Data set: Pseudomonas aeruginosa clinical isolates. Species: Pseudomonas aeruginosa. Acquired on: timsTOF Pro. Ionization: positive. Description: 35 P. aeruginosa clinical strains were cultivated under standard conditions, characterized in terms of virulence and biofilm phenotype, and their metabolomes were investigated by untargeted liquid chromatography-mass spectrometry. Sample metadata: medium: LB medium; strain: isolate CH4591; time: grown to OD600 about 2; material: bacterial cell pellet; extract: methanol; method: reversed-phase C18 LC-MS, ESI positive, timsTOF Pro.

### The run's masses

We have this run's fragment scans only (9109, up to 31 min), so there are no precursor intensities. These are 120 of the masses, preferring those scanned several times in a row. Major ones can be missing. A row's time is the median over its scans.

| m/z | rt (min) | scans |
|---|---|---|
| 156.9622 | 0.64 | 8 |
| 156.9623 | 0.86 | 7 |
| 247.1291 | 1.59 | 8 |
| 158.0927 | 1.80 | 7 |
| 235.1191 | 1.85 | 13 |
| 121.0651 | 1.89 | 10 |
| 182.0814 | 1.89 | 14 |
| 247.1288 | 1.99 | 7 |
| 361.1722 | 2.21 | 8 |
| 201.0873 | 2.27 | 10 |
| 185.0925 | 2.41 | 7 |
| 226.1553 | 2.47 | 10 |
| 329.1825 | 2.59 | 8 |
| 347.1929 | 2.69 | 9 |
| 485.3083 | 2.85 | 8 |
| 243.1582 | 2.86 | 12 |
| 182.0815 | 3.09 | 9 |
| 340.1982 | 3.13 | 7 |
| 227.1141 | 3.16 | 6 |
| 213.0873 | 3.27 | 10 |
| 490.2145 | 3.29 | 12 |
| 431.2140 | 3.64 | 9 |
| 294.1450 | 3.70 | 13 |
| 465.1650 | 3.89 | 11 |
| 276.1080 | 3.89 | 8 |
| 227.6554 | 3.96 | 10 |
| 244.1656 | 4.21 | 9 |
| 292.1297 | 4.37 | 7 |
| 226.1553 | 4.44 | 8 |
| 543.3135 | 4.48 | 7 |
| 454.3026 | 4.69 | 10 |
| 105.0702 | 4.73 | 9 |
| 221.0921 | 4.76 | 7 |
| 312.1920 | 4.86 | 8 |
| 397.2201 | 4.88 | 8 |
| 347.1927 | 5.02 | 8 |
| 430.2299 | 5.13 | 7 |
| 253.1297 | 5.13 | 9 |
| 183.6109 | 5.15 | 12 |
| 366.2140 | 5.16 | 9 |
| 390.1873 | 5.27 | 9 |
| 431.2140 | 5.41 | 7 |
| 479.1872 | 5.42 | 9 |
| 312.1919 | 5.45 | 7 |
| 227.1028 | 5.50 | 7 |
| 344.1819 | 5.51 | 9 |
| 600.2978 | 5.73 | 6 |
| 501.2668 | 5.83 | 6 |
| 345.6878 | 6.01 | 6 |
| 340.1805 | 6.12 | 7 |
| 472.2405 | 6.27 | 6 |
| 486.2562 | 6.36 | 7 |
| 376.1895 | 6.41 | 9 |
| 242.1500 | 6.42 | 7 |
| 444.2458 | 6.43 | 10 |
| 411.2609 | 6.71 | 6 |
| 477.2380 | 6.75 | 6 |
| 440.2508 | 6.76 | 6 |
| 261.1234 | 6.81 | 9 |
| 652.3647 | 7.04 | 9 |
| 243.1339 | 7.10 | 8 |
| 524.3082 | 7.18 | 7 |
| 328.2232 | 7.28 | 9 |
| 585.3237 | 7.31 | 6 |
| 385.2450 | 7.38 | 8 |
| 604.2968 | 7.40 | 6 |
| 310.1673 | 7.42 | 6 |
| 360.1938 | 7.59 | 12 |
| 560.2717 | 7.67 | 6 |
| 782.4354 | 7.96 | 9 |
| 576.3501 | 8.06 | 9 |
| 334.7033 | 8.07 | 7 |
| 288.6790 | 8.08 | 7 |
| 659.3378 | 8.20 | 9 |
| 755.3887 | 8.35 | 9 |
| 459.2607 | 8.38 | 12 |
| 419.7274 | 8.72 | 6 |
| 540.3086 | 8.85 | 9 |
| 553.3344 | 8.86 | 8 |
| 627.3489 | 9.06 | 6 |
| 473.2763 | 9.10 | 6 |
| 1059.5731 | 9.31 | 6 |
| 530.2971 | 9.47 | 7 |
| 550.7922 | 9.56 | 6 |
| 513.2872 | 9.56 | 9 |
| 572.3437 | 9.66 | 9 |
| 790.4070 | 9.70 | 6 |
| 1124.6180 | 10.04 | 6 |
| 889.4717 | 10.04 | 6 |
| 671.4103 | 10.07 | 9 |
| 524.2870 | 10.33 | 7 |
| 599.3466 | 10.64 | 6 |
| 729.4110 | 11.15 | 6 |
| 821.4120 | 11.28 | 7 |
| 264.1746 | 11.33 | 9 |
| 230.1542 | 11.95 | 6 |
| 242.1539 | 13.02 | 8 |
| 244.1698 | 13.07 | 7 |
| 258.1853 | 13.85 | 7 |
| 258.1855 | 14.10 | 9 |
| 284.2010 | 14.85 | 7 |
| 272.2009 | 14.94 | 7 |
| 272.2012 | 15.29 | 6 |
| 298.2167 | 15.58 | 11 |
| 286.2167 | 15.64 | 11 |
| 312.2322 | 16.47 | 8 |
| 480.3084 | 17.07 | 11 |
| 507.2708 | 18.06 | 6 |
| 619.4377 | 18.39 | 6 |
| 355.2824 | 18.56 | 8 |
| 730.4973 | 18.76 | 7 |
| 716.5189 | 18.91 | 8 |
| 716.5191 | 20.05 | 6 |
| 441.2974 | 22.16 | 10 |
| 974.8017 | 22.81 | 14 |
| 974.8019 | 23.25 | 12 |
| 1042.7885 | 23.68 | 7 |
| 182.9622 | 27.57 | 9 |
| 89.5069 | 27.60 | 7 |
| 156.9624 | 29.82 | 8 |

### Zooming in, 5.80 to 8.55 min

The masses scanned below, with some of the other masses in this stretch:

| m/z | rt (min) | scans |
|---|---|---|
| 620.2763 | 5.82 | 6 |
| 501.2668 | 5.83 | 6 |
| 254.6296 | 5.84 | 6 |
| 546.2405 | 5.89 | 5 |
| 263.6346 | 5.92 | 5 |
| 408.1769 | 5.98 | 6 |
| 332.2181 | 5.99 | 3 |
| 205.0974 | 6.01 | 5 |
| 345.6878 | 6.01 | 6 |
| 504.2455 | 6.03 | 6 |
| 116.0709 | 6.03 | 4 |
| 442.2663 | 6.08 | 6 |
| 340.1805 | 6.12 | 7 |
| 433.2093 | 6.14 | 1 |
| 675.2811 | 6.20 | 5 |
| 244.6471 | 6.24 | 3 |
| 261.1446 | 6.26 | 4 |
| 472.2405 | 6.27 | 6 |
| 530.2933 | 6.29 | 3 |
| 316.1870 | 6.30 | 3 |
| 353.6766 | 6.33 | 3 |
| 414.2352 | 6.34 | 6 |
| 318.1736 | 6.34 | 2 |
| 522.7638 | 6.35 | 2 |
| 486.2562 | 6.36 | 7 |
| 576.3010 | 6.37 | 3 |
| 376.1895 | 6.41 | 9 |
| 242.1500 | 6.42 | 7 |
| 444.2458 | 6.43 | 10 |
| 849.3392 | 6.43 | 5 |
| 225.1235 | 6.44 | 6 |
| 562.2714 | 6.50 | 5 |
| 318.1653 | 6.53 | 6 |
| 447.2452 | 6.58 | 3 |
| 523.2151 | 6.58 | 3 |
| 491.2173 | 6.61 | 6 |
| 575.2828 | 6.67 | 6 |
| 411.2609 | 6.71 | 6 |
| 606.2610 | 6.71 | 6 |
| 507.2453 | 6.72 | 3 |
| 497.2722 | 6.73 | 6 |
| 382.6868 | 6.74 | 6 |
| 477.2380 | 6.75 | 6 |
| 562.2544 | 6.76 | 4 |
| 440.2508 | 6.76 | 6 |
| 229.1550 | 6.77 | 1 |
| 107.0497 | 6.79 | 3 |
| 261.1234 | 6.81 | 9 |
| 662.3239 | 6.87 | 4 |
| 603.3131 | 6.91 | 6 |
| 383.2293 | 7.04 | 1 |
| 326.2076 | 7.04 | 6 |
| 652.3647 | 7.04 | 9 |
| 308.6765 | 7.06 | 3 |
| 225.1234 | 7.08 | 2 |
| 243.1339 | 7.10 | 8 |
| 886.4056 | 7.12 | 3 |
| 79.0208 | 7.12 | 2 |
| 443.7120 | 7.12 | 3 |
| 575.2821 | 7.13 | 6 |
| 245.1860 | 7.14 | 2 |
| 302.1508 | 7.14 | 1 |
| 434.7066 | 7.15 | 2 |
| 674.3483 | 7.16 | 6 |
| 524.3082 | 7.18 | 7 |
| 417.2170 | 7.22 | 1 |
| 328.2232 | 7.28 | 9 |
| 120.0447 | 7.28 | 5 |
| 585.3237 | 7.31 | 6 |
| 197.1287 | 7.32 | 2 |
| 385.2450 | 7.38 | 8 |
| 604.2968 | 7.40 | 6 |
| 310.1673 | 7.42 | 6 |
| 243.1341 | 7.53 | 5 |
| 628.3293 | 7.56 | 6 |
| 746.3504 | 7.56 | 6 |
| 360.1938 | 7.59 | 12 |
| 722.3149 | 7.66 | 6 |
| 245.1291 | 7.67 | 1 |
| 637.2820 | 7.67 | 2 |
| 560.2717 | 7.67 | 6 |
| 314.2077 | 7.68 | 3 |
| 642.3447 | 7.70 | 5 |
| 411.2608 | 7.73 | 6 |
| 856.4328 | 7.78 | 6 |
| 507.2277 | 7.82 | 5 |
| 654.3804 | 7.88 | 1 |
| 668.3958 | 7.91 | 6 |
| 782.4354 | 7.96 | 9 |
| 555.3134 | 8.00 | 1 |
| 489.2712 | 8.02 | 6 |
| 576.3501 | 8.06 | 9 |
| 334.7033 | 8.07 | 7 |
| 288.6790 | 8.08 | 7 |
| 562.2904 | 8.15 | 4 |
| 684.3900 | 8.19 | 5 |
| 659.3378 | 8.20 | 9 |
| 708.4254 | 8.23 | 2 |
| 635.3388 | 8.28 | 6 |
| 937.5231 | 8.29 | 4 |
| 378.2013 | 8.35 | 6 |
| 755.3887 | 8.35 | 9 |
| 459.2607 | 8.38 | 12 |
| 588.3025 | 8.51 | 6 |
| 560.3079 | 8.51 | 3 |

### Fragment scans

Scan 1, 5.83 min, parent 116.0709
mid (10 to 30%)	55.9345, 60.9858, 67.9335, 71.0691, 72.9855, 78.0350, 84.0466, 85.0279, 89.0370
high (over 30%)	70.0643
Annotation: Precursor loses CH5N to 85.0279. [M+H]+ of C5H9NO2; best candidate, uncertain: Proline, O=C(O)C1CCCN1. (p = 0.61). Class: Carboxylic acids and derivatives.
Ranked candidates for C5H9NO2 [M+H]+: Proline, O=C(O)C1CCCN1 61%; 2-amino-3-methylbut-3-enoic acid, C=C(C)C(N)C(=O)O 4%; other 35%

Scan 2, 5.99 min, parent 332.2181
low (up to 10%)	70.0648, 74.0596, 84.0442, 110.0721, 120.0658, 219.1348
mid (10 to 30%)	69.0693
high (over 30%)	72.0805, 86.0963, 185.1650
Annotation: Likely formula C15H29N3O5 ([M+H]+, ion C15H30N3O5+). (p = 0.95). Class: Polypeptides.
Ranked candidates for C15H29N3O5 [M+H]+: Ile-Ile-Ser, CCC(C)C(N)C(=O)NC(C(=O)NC(CO)C(=O)O)C(C)CC 9%; Ile-Leu-Ser, CCC(C)C(N)C(=O)NC(CC(C)C)C(=O)NC(CO)C(=O)O 8%; Leu-Ile-Ser, CCC(C)C(NC(=O)C(N)CC(C)C)C(=O)NC(CO)C(=O)O 7%; Leu-Leu-Ser, CC(C)CC(N)C(=O)NC(CC(C)C)C(=O)NC(CO)C(=O)O 5%; other 71%

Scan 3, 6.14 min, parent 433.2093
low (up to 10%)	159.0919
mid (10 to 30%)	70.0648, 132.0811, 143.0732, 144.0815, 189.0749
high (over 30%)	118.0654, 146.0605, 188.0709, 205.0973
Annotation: Fragment formulas: 205.0973 C11H13N2O2+, 188.0709 C11H10NO2+, 146.0605 C9H8NO+, 118.0654 C8H8N+. Likely formula C21H28N4O6 ([M+H]+, ion C21H29N4O6+). (p = 0.92)

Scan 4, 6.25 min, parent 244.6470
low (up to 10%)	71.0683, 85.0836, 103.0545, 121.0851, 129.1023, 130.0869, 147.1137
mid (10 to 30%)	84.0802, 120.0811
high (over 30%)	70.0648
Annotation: No confident match or formula.

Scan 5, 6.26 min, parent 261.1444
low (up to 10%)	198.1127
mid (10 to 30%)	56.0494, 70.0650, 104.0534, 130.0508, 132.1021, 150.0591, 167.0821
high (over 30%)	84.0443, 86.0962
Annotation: Precursor loses C5H7NO3 to 132.1021. [M+H]+ of C11H20N2O5; a weak lead is gamma-Glutamylleucine, CC(C)CC(NC(=O)CCC(N)C(=O)O)C(=O)O or something close to it. (p = 0.65).
Ranked candidates for C11H20N2O5 [M+H]+: gamma-Glutamylleucine, CC(C)CC(NC(=O)CCC(N)C(=O)O)C(=O)O 37%; gamma-Glu-Ile, CCC(C)C(NC(=O)CCC(N)C(=O)O)C(=O)O 11%; 2-[[(4S)-4-amino-4-carboxybutanoyl]amino]hexanoic acid, CCCCC(NC(=O)CCC(N)C(=O)O)C(=O)O 3%; other 49%

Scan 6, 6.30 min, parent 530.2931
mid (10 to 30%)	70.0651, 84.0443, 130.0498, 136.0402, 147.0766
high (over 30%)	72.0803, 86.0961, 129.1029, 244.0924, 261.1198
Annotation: [M+H]+ of C22H39N7O8; a weak lead is CCC(C)C(N)C(=O)NCC(=O)NC(C(=O)NC(CC(N)=O)C(=O)NC(CCC(N)=O)C(=O)O)C(C)C or something close to it. (p = 0.52). Class: Polypeptides.
Ranked candidates for C22H39N7O8 [M+H]+: CCC(C)C(N)C(=O)NCC(=O)NC(C(=O)NC(CC(N)=O)C(=O)NC(CCC(N)=O)C(=O)O)C(C)C 31%; other 69%

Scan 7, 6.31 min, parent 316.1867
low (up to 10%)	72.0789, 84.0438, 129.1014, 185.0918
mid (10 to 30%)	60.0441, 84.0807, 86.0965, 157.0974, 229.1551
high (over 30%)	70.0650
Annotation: [M+H]+ of C14H25N3O5; a weak lead is Ser-Pro-Ile, CCC(C)C(NC(=O)C1CCCN1C(=O)C(N)CO)C(=O)O or something close to it. (p = 0.53)

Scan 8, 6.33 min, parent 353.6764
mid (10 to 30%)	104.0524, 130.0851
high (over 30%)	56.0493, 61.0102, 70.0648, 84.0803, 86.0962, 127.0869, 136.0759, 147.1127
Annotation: Fragments with one fitting formula: 147.1127 C6H15N2O2+, 127.0869 C6H11N2O+, 86.0962 C5H12N+, 84.0803 C5H10N+, 70.0648 C4H8N+.

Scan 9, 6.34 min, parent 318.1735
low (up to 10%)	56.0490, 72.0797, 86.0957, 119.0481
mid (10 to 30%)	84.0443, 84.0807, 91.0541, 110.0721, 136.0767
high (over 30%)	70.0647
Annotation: Fragments with one fitting formula: 91.0541 C7H7+, 84.0807 C5H10N+, 84.0443 C4H6NO+, 70.0647 C4H8N+, 56.0490 C3H6N+. Formula candidates: C18H25ClN3+, score 0.47.

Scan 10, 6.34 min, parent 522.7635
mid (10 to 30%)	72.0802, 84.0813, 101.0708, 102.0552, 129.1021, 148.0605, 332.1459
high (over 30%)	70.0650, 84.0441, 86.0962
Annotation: Fragments with one fitting formula: 102.0552 C4H8NO2+, 86.0962 C5H12N+, 84.0441 C4H6NO+, 72.0802 C4H10N+, 70.0650 C4H8N+.

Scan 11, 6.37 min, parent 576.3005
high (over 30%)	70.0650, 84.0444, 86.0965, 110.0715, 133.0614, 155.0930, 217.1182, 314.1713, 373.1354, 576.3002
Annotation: Fragments with one fitting formula: 155.0930 C6H11N4O+, 110.0715 C5H8N3+, 86.0965 C5H12N+, 84.0444 C4H6NO+, 70.0650 C4H8N+.

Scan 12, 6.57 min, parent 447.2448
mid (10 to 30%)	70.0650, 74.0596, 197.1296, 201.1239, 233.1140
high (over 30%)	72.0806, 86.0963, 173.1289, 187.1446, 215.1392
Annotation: Fragments: 233.1140 C9H17N2O5+, 215.1392 C10H19N2O3+, 187.1446 C9H19N2O2+, 173.1289 C8H17N2O2+, 86.0963 C5H12N+, 72.0806 C4H10N+. Likely formula C19H34N4O8 ([M+H]+, ion C19H35N4O8+). (p = 0.95). Class: Polypeptides.
Ranked candidates for C19H34N4O8 [M+H]+: CCC(C)C(N)C(=O)NC(C(=O)NC(C(=O)NC(CC(=O)O)C(=O)O)C(C)C)C(C)O (in silico) 14%; other 86%

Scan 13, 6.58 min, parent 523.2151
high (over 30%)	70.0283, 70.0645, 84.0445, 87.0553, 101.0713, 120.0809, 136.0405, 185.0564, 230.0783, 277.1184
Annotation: Assigned product ions: 277.1184 C14H17N2O4+, 230.0783 C8H12N3O5+, 120.0809 C8H10N+, 87.0553 C3H7N2O+, 84.0445 C4H6NO+, 70.0283 C3H4NO+. Likely formula C22H30N6O9 ([M+H]+, ion C22H31N6O9+). (p = 0.99). Class: Polypeptides.
Ranked candidates for C22H30N6O9 [M+H]+: NC(=O)CCC(NC(=O)C(CC(=O)O)NC(=O)C(N)CC(N)=O)C(=O)NC(Cc1ccccc1)C(=O)O (in silico) 8%; NC(=O)CCC(NC(=O)C(CC(N)=O)NC(=O)C(N)CC(=O)O)C(=O)NC(Cc1ccccc1)C(=O)O (in silico) 5%; other 87%

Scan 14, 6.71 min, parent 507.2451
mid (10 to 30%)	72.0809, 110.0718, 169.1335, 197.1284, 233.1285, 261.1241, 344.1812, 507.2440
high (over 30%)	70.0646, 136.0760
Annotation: Assigned product ions: 169.1335 C9H17N2O+, 136.0760 C8H10NO+, 110.0718 C5H8N3+, 70.0646 C4H8N+. Likely formula C24H34N4O8 ([M+H]+, ion C24H35N4O8+). (p = 0.99).
Ranked candidates for C24H34N4O8 [M+H]+: CC(C)C(NC(=O)C1CCCN1C(=O)C(N)Cc1ccc(O)cc1)C(=O)NC(CCC(=O)O)C(=O)O (in silico) 13%; other 87%

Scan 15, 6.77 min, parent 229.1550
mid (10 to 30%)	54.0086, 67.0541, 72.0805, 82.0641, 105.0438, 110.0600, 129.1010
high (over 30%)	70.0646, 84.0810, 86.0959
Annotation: Fragment formulas: 110.0600 C6H8NO+, 86.0959 C5H12N+, 84.0810 C5H10N+, 72.0805 C4H10N+, 70.0646 C4H8N+, 67.0541 C5H7+. Ion formula C11H21N2O3+; adduct and structure open. (p = 0.96) Class: Carboxylic acids and derivatives.

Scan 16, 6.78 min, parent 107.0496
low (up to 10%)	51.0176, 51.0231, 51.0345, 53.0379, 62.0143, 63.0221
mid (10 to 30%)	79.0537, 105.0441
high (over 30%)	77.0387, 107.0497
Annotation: Fragment formulas: 79.0537 C6H7+, 77.0387 C6H5+. Ion formula C7H7O+; adduct and structure open. May be an in-source fragment. (p = 1.00)

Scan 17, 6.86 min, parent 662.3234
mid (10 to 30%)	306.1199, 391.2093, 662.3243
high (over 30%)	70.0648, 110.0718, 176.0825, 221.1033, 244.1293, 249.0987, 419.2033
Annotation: Likely formula C29H43N9O9 ([M+H]+, ion C29H44N9O9+). (p = 0.97). Class: Polypeptides.
Ranked candidates for C29H43N9O9 [M+H]+: CCC(C)C(NC(=O)CNC(=O)C(Cc1cnc[nH]1)NC(=O)C1CCC(=O)N1)C(=O)N1CCCC1C(=O)NC(CCC(N)=O)C(=O)O (in silico) 8%; CC(C)CC(NC(=O)CNC(=O)C(Cc1cnc[nH]1)NC(=O)C1CCC(=O)N1)C(=O)N1CCCC1C(=O)NC(CCC(N)=O)C(=O)O (in silico) 3%; other 89%

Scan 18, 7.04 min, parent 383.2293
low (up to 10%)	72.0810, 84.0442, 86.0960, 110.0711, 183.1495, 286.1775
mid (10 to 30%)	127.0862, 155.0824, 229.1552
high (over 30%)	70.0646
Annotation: Fragments: 229.1552 C11H21N2O3+, 155.0824 C7H11N2O2+, 70.0646 C4H8N+. Likely formula C18H30N4O5 ([M+H]+, ion C18H31N4O5+). (p = 0.97) Class: Polypeptides.

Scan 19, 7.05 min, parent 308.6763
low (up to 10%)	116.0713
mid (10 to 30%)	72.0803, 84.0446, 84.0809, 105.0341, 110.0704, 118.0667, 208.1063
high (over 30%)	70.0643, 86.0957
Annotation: Fragments with one fitting formula: 84.0809 C5H10N+, 84.0446 C4H6NO+, 72.0803 C4H10N+.

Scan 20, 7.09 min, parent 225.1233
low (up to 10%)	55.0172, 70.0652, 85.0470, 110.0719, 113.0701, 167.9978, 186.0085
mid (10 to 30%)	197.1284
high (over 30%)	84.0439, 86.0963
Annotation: Precursor loses CO to 197.1284. Likely formula C11H16N2O3 ([M+H]+, ion C11H17N2O3+). A better scan would help confirm this. (p = 0.76)

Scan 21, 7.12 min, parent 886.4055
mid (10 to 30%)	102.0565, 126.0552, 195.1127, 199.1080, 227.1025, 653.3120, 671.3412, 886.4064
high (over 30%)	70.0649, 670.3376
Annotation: Fragments with one fitting formula: 126.0552 C6H8NO2+, 70.0649 C4H8N+.

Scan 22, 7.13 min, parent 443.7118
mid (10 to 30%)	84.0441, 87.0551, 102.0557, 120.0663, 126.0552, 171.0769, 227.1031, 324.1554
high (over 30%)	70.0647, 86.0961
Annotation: Fragments with one fitting formula: 126.0552 C6H8NO2+, 102.0557 C4H8NO2+, 86.0961 C5H12N+, 84.0441 C4H6NO+, 70.0647 C4H8N+.

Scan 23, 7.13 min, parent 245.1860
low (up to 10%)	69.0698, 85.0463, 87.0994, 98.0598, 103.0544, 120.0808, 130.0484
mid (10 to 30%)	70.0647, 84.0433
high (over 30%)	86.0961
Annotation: [M+H]+ of C12H24N2O3; a weak lead is H-Leu-Ile-OH, CCC(C)C(NC(=O)C(N)CC(C)C)C(=O)O or something close to it. (p = 0.56) Class: Carboxylic acids and derivatives.

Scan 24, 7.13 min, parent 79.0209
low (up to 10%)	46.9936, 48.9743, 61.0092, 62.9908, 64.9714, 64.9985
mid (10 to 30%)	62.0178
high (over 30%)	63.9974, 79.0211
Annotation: Likely Dimethyl sulfoxide, C[S+](C)[O-] (C2H6OS, [M+H]+). (p = 0.78).
Ranked candidates for C2H6OS [M+H]+: Dimethyl sulfoxide, C[S+](C)[O-] 78%; other 22%

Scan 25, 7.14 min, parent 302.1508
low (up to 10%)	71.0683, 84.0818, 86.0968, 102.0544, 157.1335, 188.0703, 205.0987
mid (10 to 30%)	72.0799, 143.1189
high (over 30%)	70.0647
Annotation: [M+H]+ of C16H19N3O3; a weak lead is prolyltryptophan, O=C(O)C(Cc1c[nH]c2ccccc12)NC(=O)C1CCCN1 or something close to it. A better scan would help confirm this. (p = 0.57)

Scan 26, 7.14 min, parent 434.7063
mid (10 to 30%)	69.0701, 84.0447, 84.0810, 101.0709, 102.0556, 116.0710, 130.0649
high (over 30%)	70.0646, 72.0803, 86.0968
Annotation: Fragments with one fitting formula: 86.0968 C5H12N+, 84.0447 C4H6NO+, 72.0803 C4H10N+, 70.0646 C4H8N+, 69.0701 C5H9+.

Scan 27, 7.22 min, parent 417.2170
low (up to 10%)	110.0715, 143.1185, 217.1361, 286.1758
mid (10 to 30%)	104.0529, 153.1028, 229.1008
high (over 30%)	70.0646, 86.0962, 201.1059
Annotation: Fragments: 286.1758 C13H24N3O4+, 201.1059 C9H17N2OS+, 153.1028 C8H13N2O+, 104.0529 C4H10NS+, 86.0962 C5H12N+, 70.0646 C4H8N+. Likely formula C18H32N4O5S ([M+H]+, ion C18H33N4O5S+). (p = 0.98). Class: Polypeptides.
Ranked candidates for C18H32N4O5S [M+H]+: CCC(C)C(NC(=O)C(CCSC)NC(=O)C1CCCN1)C(=O)NCC(=O)O (in silico) 13%; CSCCC(NC(=O)C1CCCN1)C(=O)NC(CC(C)C)C(=O)NCC(=O)O (in silico) 3%; other 84%

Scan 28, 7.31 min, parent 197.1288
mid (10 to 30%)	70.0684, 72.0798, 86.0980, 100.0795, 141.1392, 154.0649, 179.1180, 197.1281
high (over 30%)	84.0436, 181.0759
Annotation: Precursor loses H2O to 179.1180. Tentative composition C10H17N2O2+. May be an in-source fragment. Much of the strong signal is not assigned to this ion.

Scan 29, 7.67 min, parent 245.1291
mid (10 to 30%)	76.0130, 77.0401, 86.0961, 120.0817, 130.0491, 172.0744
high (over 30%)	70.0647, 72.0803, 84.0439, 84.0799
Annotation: Fragments with one fitting formula: 86.0961 C5H12N+, 84.0439 C4H6NO+, 72.0803 C4H10N+, 70.0647 C4H8N+.

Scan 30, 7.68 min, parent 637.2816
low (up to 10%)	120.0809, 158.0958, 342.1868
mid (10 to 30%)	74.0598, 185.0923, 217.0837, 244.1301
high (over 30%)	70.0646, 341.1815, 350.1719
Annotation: Likely formula C28H40N6O11 ([M+H]+, ion C28H41N6O11+). (p = 0.93). Class: Polypeptides.
Ranked candidates for C28H40N6O11 [M+H]+: CC(NC(=O)C(CC(=O)O)NC(=O)C(N)C(C)O)C(=O)N1CCCC1C(=O)NC(CO)C(=O)NC(Cc1ccccc1)C(=O)O (in silico) 15%; other 85%

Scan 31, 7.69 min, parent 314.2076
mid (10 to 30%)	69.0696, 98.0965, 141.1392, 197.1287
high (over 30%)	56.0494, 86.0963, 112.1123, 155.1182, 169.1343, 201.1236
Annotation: Ion formula C15H28N3O4+; adduct and structure open. (p = 0.99) Class: Carboxylic acids and derivatives.

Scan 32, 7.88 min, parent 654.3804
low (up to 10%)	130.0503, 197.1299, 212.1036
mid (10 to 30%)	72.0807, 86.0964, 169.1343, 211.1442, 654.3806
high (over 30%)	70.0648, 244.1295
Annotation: Fragment formulas: 244.1295 C10H18N3O4+, 86.0964 C5H12N+, 70.0648 C4H8N+. Likely formula C30H51N7O9 ([M+H]+, ion C30H52N7O9+). (p = 0.91)

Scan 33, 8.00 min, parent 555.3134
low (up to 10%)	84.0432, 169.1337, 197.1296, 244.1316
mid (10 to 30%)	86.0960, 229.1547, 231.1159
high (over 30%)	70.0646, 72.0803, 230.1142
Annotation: Ion formula C25H43N6O8+; adduct and structure open. This ion alone may not settle the call. (p = 0.95)

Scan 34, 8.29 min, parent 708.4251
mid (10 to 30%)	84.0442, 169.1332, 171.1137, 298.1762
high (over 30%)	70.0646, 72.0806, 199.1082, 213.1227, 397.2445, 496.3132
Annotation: Fragments with one fitting formula: 84.0442 C4H6NO+, 72.0806 C4H10N+, 70.0646 C4H8N+.

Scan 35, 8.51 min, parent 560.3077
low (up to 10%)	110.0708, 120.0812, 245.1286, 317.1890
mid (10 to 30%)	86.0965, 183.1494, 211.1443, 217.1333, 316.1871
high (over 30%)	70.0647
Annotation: Assigned ions: 316.1871 C14H26N3O5+, 211.1443 C11H19N2O2+, 86.0965 C5H12N+, 70.0647 C4H8N+. Likely formula C28H41N5O7 ([M+H]+, ion C28H42N5O7+). (p = 0.97). Class: Polypeptides.
Ranked candidates for C28H41N5O7 [M+H]+: CCC(C)C(NC(=O)C1CCCN1C(=O)C(Cc1ccccc1)NC(=O)C1CCCN1)C(=O)NC(CO)C(=O)O (in silico) 19%; other 81%

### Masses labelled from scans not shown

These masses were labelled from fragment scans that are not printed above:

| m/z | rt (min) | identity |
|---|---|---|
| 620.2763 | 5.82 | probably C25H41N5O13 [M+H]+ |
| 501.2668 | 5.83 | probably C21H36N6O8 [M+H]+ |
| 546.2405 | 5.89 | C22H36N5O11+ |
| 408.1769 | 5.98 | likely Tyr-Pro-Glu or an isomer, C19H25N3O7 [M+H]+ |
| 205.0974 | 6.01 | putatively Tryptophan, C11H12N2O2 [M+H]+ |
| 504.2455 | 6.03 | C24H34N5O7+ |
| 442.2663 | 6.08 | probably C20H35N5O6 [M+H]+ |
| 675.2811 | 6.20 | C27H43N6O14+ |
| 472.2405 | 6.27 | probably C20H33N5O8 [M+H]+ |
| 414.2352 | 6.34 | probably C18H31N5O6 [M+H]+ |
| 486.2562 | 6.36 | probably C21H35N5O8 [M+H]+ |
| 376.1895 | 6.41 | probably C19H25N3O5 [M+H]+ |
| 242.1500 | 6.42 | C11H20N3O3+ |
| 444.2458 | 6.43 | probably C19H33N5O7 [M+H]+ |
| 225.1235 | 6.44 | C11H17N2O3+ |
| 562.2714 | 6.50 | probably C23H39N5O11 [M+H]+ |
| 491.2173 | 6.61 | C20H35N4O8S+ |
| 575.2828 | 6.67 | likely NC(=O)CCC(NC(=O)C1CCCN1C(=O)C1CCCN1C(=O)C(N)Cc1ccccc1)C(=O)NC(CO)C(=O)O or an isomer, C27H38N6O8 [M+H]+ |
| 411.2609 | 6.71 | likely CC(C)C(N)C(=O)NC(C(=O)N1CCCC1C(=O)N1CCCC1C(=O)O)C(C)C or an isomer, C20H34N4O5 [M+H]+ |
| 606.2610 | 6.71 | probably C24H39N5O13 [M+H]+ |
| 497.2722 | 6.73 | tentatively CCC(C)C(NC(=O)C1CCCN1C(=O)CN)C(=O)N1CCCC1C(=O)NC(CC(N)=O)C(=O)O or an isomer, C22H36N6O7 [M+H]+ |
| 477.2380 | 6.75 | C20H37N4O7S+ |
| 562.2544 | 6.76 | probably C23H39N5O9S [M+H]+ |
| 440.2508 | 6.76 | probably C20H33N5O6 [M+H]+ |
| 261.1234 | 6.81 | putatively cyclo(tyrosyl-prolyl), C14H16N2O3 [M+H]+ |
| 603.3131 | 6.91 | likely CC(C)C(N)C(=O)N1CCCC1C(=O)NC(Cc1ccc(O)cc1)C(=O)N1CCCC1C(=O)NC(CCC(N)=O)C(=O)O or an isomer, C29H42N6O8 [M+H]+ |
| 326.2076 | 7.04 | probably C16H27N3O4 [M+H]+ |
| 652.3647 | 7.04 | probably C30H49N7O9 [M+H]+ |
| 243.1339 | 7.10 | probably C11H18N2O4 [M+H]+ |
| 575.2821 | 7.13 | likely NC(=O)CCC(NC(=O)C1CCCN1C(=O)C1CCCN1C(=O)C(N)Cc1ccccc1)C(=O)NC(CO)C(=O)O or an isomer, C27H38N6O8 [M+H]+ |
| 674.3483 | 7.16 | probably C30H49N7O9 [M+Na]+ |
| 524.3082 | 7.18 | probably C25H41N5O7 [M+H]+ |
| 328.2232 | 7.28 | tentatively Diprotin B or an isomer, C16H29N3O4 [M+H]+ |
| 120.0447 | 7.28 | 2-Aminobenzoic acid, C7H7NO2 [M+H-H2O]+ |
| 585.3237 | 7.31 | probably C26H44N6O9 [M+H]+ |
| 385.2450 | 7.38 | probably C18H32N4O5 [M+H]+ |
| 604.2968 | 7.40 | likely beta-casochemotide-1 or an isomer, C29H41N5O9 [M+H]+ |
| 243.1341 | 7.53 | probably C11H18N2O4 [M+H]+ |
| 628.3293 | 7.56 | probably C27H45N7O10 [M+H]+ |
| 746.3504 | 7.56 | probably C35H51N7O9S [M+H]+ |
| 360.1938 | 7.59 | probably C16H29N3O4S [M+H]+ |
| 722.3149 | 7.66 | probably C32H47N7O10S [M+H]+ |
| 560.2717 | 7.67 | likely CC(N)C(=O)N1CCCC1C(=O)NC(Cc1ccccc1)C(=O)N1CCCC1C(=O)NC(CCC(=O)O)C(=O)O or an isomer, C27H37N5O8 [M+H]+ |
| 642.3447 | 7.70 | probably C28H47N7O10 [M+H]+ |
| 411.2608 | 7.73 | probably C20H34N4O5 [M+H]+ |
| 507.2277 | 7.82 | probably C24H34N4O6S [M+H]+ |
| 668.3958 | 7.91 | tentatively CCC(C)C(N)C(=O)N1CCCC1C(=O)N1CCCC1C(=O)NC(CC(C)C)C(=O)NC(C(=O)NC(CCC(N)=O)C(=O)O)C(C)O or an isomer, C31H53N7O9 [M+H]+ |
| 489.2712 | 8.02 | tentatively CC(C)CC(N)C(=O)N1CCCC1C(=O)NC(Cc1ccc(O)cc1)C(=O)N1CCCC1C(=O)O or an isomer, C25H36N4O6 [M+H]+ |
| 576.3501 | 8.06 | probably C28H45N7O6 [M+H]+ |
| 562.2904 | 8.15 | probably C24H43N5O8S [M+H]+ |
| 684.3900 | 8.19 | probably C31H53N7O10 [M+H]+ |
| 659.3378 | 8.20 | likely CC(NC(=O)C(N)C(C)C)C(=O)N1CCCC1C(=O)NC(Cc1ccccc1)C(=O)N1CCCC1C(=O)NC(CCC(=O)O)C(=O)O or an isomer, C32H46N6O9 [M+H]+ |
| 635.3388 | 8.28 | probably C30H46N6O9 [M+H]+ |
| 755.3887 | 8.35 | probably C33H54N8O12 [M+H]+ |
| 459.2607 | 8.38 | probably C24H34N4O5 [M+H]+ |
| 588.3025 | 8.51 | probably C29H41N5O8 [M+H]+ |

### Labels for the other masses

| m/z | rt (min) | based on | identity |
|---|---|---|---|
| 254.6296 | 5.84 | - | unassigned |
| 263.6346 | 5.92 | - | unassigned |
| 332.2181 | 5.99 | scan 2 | probably C15H29N3O5 [M+H]+ |
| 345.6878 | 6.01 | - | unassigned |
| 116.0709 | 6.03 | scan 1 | tentatively Proline, C5H9NO2 [M+H]+ |
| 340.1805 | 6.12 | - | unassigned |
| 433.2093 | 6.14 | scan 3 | probably C21H28N4O6 [M+H]+ |
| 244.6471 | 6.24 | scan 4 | unassigned |
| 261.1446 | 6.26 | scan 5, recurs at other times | tentatively gamma-Glutamylleucine or an isomer, C11H20N2O5 [M+H]+ (perhaps background, or a peak's tail) |
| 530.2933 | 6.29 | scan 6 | tentatively CCC(C)C(N)C(=O)NCC(=O)NC(C(=O)NC(CC(N)=O)C(=O)NC(CCC(N)=O)C(=O)O)C(C)C or an isomer, C22H39N7O8 [M+H]+ |
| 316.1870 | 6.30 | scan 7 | tentatively Ser-Pro-Ile or an isomer, C14H25N3O5 [M+H]+ |
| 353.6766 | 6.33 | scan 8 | unassigned |
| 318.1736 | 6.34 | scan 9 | unassigned |
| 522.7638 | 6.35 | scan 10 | unassigned |
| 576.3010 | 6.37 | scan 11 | unassigned |
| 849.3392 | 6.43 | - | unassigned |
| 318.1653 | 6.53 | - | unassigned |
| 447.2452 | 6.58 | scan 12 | probably C19H34N4O8 [M+H]+ |
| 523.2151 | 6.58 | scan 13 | probably C22H30N6O9 [M+H]+ |
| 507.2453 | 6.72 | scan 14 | probably C24H34N4O8 [M+H]+ |
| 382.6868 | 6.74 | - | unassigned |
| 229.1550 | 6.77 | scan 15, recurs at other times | C11H21N2O3+ (perhaps background, or a peak's tail) |
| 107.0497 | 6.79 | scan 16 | C7H7O+ |
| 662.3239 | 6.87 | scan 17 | probably C29H43N9O9 [M+H]+ |
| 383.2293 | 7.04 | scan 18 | probably C18H30N4O5 [M+H]+ |
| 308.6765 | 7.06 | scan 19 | unassigned |
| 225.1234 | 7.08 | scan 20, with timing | probably [M+H-H2O]+ of the molecule that gives 243.1339 (C11H18N2O4) |
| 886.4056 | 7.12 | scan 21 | unassigned |
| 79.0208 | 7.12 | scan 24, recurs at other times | likely Dimethyl sulfoxide, C2H6OS [M+H]+, usually a lab contaminant (perhaps background, or a peak's tail) |
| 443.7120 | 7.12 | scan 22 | unassigned |
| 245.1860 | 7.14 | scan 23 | tentatively H-Leu-Ile-OH or an isomer, C12H24N2O3 [M+H]+ |
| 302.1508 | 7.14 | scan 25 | tentatively prolyltryptophan or an isomer, C16H19N3O3 [M+H]+ |
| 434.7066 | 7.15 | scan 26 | unassigned |
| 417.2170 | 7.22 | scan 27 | probably C18H32N4O5S [M+H]+ |
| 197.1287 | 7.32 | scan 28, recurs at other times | tentatively C10H17N2O2+ (the spectrum may be mixed) (perhaps background, or a peak's tail) |
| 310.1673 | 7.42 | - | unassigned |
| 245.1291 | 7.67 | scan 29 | unassigned |
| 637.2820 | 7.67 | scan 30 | probably C28H40N6O11 [M+H]+ |
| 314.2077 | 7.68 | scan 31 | C15H28N3O4+ |
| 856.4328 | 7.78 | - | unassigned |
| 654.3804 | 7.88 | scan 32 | probably C30H51N7O9 [M+H]+ |
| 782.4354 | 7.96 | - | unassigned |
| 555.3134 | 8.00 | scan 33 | probably C25H43N6O8+ |
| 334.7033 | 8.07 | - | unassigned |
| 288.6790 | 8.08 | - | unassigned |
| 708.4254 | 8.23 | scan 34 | unassigned |
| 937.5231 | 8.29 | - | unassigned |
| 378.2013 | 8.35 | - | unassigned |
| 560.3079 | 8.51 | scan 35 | probably C28H41N5O7 [M+H]+ |

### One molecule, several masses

- At 7.10 min, 2 masses probably come from one molecule, C11H18N2O4: 243.1339 [M+H]+ and 225.1234 [M+H-H2O]+.